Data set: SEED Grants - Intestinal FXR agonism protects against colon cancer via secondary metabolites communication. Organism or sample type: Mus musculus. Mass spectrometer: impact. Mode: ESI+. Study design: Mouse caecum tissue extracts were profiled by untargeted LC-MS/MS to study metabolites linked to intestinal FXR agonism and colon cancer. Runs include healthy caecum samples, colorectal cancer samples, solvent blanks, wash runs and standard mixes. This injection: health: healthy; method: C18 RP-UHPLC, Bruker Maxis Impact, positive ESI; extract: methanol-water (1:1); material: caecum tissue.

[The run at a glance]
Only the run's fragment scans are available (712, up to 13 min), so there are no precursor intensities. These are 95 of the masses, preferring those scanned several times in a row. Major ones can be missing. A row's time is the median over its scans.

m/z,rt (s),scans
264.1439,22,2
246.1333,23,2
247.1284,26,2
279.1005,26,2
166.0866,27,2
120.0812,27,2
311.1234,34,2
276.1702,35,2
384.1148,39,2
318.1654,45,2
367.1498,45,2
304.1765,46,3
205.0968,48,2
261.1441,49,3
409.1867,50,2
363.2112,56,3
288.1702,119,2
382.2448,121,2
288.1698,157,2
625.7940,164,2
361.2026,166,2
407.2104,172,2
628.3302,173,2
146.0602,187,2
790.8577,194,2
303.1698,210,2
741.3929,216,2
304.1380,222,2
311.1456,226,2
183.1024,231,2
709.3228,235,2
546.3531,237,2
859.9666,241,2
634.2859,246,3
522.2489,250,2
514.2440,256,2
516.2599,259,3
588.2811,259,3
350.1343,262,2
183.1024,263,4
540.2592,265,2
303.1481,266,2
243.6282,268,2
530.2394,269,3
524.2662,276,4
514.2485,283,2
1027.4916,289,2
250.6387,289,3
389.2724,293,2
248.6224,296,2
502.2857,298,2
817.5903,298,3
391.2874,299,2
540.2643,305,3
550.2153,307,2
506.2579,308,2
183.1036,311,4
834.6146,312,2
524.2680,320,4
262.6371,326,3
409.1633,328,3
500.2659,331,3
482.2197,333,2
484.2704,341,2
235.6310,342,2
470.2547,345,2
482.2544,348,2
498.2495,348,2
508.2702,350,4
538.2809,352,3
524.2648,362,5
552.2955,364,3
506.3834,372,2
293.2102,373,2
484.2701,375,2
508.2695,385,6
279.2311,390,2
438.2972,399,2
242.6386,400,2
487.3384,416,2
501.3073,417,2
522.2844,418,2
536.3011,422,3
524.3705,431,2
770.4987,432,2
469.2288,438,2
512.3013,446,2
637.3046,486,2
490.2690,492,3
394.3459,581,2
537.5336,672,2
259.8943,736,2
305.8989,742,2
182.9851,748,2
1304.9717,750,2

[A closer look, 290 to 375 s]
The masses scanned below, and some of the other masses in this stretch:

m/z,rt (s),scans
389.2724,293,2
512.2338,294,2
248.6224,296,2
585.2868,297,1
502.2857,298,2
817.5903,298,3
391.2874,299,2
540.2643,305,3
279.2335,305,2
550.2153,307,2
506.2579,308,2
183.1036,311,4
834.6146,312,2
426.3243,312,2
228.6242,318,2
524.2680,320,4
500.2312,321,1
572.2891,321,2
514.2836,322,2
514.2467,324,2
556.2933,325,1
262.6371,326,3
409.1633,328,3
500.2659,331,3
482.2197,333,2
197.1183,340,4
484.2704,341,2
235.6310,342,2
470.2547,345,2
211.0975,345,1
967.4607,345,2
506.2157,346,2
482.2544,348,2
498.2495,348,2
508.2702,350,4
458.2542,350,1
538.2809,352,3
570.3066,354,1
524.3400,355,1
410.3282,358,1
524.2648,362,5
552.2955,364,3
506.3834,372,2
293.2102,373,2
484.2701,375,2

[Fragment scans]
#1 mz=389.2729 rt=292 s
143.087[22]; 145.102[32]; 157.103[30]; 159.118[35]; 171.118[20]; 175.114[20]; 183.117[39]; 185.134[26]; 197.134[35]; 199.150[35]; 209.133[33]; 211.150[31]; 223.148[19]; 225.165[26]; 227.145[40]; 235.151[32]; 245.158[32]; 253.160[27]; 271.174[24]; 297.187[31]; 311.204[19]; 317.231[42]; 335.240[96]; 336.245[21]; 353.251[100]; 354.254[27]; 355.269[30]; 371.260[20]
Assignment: Fragments with one fitting formula: 171.118 C13H15+, 159.118 C12H15+.

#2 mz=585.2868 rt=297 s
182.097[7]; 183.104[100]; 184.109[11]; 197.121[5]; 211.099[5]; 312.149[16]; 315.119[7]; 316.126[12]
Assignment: Formula candidates: C24H45N2O14+ 0.15.

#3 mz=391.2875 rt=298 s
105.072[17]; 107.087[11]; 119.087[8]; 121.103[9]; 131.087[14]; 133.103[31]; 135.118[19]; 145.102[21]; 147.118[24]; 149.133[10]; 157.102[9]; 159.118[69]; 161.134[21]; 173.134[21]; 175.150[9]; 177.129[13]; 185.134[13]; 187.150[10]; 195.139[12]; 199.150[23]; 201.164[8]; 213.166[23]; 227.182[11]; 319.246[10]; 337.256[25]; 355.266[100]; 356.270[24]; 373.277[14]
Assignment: Precursor loses 2 H2O to 355.266, 3 H2O to 337.256. Fragments with one fitting formula: 149.133 C11H17+.

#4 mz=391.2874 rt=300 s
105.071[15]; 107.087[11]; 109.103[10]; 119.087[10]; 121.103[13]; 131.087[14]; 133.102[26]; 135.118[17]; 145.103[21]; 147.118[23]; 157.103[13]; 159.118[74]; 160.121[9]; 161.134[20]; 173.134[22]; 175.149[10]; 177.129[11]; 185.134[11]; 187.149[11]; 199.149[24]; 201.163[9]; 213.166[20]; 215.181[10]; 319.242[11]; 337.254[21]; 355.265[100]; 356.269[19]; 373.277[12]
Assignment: Precursor loses H2O to 373.277. Fragments with one fitting formula: 135.118 C10H15+.

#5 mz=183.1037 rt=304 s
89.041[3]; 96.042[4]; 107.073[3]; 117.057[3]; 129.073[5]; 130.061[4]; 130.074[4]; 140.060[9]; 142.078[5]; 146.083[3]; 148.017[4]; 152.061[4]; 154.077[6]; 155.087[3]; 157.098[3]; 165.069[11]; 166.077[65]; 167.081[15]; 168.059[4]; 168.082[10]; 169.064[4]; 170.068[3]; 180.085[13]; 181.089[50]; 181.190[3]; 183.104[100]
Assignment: Precursor loses NH3 to 166.077.

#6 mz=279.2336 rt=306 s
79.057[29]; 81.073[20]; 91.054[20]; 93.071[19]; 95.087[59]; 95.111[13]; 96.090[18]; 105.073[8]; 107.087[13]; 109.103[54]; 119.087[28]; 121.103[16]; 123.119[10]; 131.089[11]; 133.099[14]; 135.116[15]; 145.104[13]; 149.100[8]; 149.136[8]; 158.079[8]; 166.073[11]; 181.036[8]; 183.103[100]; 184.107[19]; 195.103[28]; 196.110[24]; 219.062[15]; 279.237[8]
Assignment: Fragments with one fitting formula: 93.071 C7H9+, 91.054 C7H7+.

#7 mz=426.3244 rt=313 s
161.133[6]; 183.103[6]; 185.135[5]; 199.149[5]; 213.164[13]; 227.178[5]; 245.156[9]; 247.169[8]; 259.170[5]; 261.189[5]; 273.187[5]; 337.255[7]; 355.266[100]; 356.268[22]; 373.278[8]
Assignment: Fragments with one fitting formula: 161.133 C12H17+. Formula candidates: C24H45ClN3O+ 0.09.

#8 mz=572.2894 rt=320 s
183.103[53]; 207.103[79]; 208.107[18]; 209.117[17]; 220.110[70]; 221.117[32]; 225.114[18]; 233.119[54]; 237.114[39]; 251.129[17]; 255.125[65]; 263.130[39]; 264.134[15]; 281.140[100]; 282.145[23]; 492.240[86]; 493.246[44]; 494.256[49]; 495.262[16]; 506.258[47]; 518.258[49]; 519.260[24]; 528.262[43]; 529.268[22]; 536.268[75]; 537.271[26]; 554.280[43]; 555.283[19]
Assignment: Precursor loses H2O to 554.280, 3 H2O to 518.258.

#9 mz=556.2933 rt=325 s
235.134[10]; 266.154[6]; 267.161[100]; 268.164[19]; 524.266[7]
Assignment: Formula candidates: C22H47NNaO13+ 0.20.

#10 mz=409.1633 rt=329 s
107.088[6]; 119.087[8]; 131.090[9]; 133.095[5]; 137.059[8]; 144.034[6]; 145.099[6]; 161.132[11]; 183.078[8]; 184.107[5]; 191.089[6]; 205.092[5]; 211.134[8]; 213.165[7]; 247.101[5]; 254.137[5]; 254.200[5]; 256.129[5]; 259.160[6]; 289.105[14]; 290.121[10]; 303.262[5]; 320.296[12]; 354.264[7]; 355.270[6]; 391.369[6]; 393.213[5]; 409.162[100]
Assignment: Ion formula probably C22H26NaO6+. This scan alone may not settle the call.

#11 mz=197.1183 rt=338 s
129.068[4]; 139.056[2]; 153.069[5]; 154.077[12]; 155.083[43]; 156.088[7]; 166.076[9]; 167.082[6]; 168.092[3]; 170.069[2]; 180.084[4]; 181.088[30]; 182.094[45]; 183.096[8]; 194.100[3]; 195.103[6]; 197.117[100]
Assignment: Precursor loses CH5N to 166.076. Fragments with one fitting formula: 167.082 C8H11N2O2+.

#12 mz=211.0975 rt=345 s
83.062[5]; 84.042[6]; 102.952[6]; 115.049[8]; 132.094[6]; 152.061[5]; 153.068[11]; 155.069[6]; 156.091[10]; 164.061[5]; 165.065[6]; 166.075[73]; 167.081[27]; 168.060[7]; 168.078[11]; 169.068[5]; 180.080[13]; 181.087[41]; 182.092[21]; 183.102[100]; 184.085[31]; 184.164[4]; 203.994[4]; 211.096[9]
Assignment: Precursor loses CH2O to 181.087.

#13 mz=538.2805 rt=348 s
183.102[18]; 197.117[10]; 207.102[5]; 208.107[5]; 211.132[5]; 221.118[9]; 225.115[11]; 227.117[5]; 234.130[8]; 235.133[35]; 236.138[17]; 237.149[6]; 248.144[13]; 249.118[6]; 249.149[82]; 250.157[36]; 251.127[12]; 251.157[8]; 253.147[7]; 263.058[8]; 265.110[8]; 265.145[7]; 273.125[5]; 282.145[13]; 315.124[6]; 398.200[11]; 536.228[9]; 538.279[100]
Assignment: Formula candidates: C26H45NNaO7S+ 0.08.

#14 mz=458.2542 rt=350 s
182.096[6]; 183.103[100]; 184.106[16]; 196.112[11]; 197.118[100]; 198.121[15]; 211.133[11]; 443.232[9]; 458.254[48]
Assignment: Ion formula probably C26H36NO6+. This scan alone may not settle the call.
Peak assignments:
182.096: C13H12N+
196.112: C14H14N+
197.118: C11H17O3+
211.133: C12H19O3+
458.254: C26H36NO6+ precursor

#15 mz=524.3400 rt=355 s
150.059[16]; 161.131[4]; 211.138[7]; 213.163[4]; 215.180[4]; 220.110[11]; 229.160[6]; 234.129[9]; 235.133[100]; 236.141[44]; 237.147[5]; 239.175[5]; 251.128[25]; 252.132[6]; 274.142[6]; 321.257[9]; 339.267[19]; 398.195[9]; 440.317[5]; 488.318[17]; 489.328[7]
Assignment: Composition C29H50NO5S+; not identified further.
Peak assignments:
150.059: C5H12NO2S+
213.163: C16H21+
215.180: C16H23+
220.110: C13H16O3+•
229.160: C16H21O+
235.133: C14H19O3+
236.141: C14H20O3+•
251.128: C14H19O4+
440.317: C28H42NO3+
488.318: C29H46NO3S+ loss of 2 H2O
Structure candidates for C29H49NO5S [M+H]+, most likely first:
Met-DCA, CSCCC(NC(=O)CCC(C)C1CCC2C3CCC4CC(O)CCC4(C)C3CC(O)C12C)C(=O)O: 0.21
Met-CDCA, CSCCC(NC(=O)CCC(C)C1CCC2C3C(O)CC4CC(O)CCC4(C)C3CCC12C)C(=O)O: 0.17
other: 0.62

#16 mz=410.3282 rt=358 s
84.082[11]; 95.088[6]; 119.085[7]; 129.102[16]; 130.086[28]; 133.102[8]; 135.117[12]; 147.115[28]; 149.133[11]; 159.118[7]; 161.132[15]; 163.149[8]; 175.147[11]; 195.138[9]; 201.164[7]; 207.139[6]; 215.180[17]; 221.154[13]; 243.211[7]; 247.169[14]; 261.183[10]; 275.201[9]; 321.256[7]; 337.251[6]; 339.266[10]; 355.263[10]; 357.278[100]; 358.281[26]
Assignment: Composition C24H44NO4+; not identified further.
Peak assignments:
119.085: C9H11+
133.102: C10H13+
135.117: C10H15+
149.133: C11H17+
159.118: C12H15+
161.132: C12H17+
163.149: C12H19+
195.138: C12H19O2+
201.164: C15H21+
207.139: C13H19O2+
215.180: C16H23+
221.154: C14H21O2+ loss of C10H23NO2
357.278: C24H37O2+ loss of 2 H2O + NH3

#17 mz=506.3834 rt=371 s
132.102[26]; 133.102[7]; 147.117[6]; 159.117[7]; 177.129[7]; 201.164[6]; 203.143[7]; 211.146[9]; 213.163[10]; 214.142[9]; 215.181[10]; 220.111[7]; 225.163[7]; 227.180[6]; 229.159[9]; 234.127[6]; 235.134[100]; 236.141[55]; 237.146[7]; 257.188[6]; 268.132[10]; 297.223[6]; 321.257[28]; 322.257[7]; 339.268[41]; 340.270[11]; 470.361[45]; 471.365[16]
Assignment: C30H52NO5+; most likely C30H51NO5 as [M+H]+. No structure assigned.
Peak assignments:
132.102: C6H14NO2+
133.102: C10H13+
147.117: C11H15+
159.117: C12H15+
177.129: C12H17O+
201.164: C15H21+
203.143: C14H19O+
213.163: C16H21+
215.181: C16H23+
225.163: C17H21+
227.180: C17H23+
229.159: C16H21O+
234.127: C17H16N+
235.134: C14H19O3+
236.141: C14H20O3+•
470.361: C30H48NO3+ loss of 2 H2O
Structure candidates for C30H51NO5 [M+H]+, most likely first:
leucinodeoxycholic acid, CC(C)CC(NC(=O)CCC(C)C1CCC2C3CCC4CC(O)CCC4(C)C3CC(O)C12C)C(=O)O: 0.40
Ile-DCA, CCC(C)C(NC(=O)CCC(C)C1CCC2C3CCC4CC(O)CCC4(C)C3CC(O)C12C)C(=O)O: 0.07
other: 0.53

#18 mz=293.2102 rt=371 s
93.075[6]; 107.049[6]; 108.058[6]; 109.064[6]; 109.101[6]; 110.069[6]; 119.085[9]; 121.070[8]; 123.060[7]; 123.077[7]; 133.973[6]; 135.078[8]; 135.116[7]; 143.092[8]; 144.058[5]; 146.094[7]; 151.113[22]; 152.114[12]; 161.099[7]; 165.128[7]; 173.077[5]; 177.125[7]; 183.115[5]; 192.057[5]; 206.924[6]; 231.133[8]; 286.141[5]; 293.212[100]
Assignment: Composition C18H29O3+; not identified further. This scan alone may not settle the call.

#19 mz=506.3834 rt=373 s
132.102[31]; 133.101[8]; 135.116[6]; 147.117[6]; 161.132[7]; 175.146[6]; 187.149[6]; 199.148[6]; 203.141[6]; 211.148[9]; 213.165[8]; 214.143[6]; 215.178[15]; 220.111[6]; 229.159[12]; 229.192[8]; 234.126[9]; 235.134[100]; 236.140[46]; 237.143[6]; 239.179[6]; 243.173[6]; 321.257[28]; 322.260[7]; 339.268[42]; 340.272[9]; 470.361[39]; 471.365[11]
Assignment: C30H52NO5+; most likely C30H51NO5 as [M+H]+. No structure assigned.
Peak assignments:
132.102: C6H14NO2+
133.101: C10H13+
147.117: C11H15+
187.149: C14H19+
199.148: C15H19+
211.148: C16H19+
213.165: C16H21+
229.159: C16H21O+
235.134: C14H19O3+
239.179: C18H23+
470.361: C30H48NO3+ loss of 2 H2O
Structure candidates for C30H51NO5 [M+H]+, most likely first:
leucinodeoxycholic acid, CC(C)CC(NC(=O)CCC(C)C1CCC2C3CCC4CC(O)CCC4(C)C3CC(O)C12C)C(=O)O: 0.40
Ile-DCA, CCC(C)C(NC(=O)CCC(C)C1CCC2C3CCC4CC(O)CCC4(C)C3CC(O)C12C)C(=O)O: 0.07
other: 0.53

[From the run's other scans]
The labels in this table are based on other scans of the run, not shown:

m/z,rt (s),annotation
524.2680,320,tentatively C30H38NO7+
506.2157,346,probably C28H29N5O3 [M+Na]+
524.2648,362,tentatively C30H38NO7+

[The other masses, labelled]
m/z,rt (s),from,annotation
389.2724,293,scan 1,unknown
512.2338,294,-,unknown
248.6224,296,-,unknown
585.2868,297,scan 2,unknown
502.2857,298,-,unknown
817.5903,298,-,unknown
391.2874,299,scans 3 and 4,unknown
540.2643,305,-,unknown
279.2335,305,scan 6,unknown
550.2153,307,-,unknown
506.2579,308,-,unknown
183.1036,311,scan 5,unknown
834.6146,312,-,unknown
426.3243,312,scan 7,unknown
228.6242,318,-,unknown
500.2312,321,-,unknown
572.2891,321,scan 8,unknown
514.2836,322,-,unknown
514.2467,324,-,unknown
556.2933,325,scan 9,unknown
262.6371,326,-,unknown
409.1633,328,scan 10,tentatively C22H26NaO6+
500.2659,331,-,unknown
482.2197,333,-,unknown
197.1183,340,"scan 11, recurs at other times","unknown (perhaps background, or a peak's tail)"
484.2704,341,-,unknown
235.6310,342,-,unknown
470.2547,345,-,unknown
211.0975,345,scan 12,unknown
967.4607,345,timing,probably [2M+H]+ of the molecule that gives 506.2157 (C28H29N5O3)
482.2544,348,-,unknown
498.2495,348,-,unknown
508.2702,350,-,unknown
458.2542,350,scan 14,tentatively C26H36NO6+
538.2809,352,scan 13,unknown
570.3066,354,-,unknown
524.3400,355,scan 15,C29H50NO5S+
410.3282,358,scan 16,C24H44NO4+
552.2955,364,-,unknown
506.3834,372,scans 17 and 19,probably C30H51NO5 [M+H]+
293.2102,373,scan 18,probably C18H29O3+
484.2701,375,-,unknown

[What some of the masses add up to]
- At 346 s, 2 masses probably come from one molecule, C28H29N5O3: 506.2157 [M+Na]+ and 967.4607 [2M+H]+.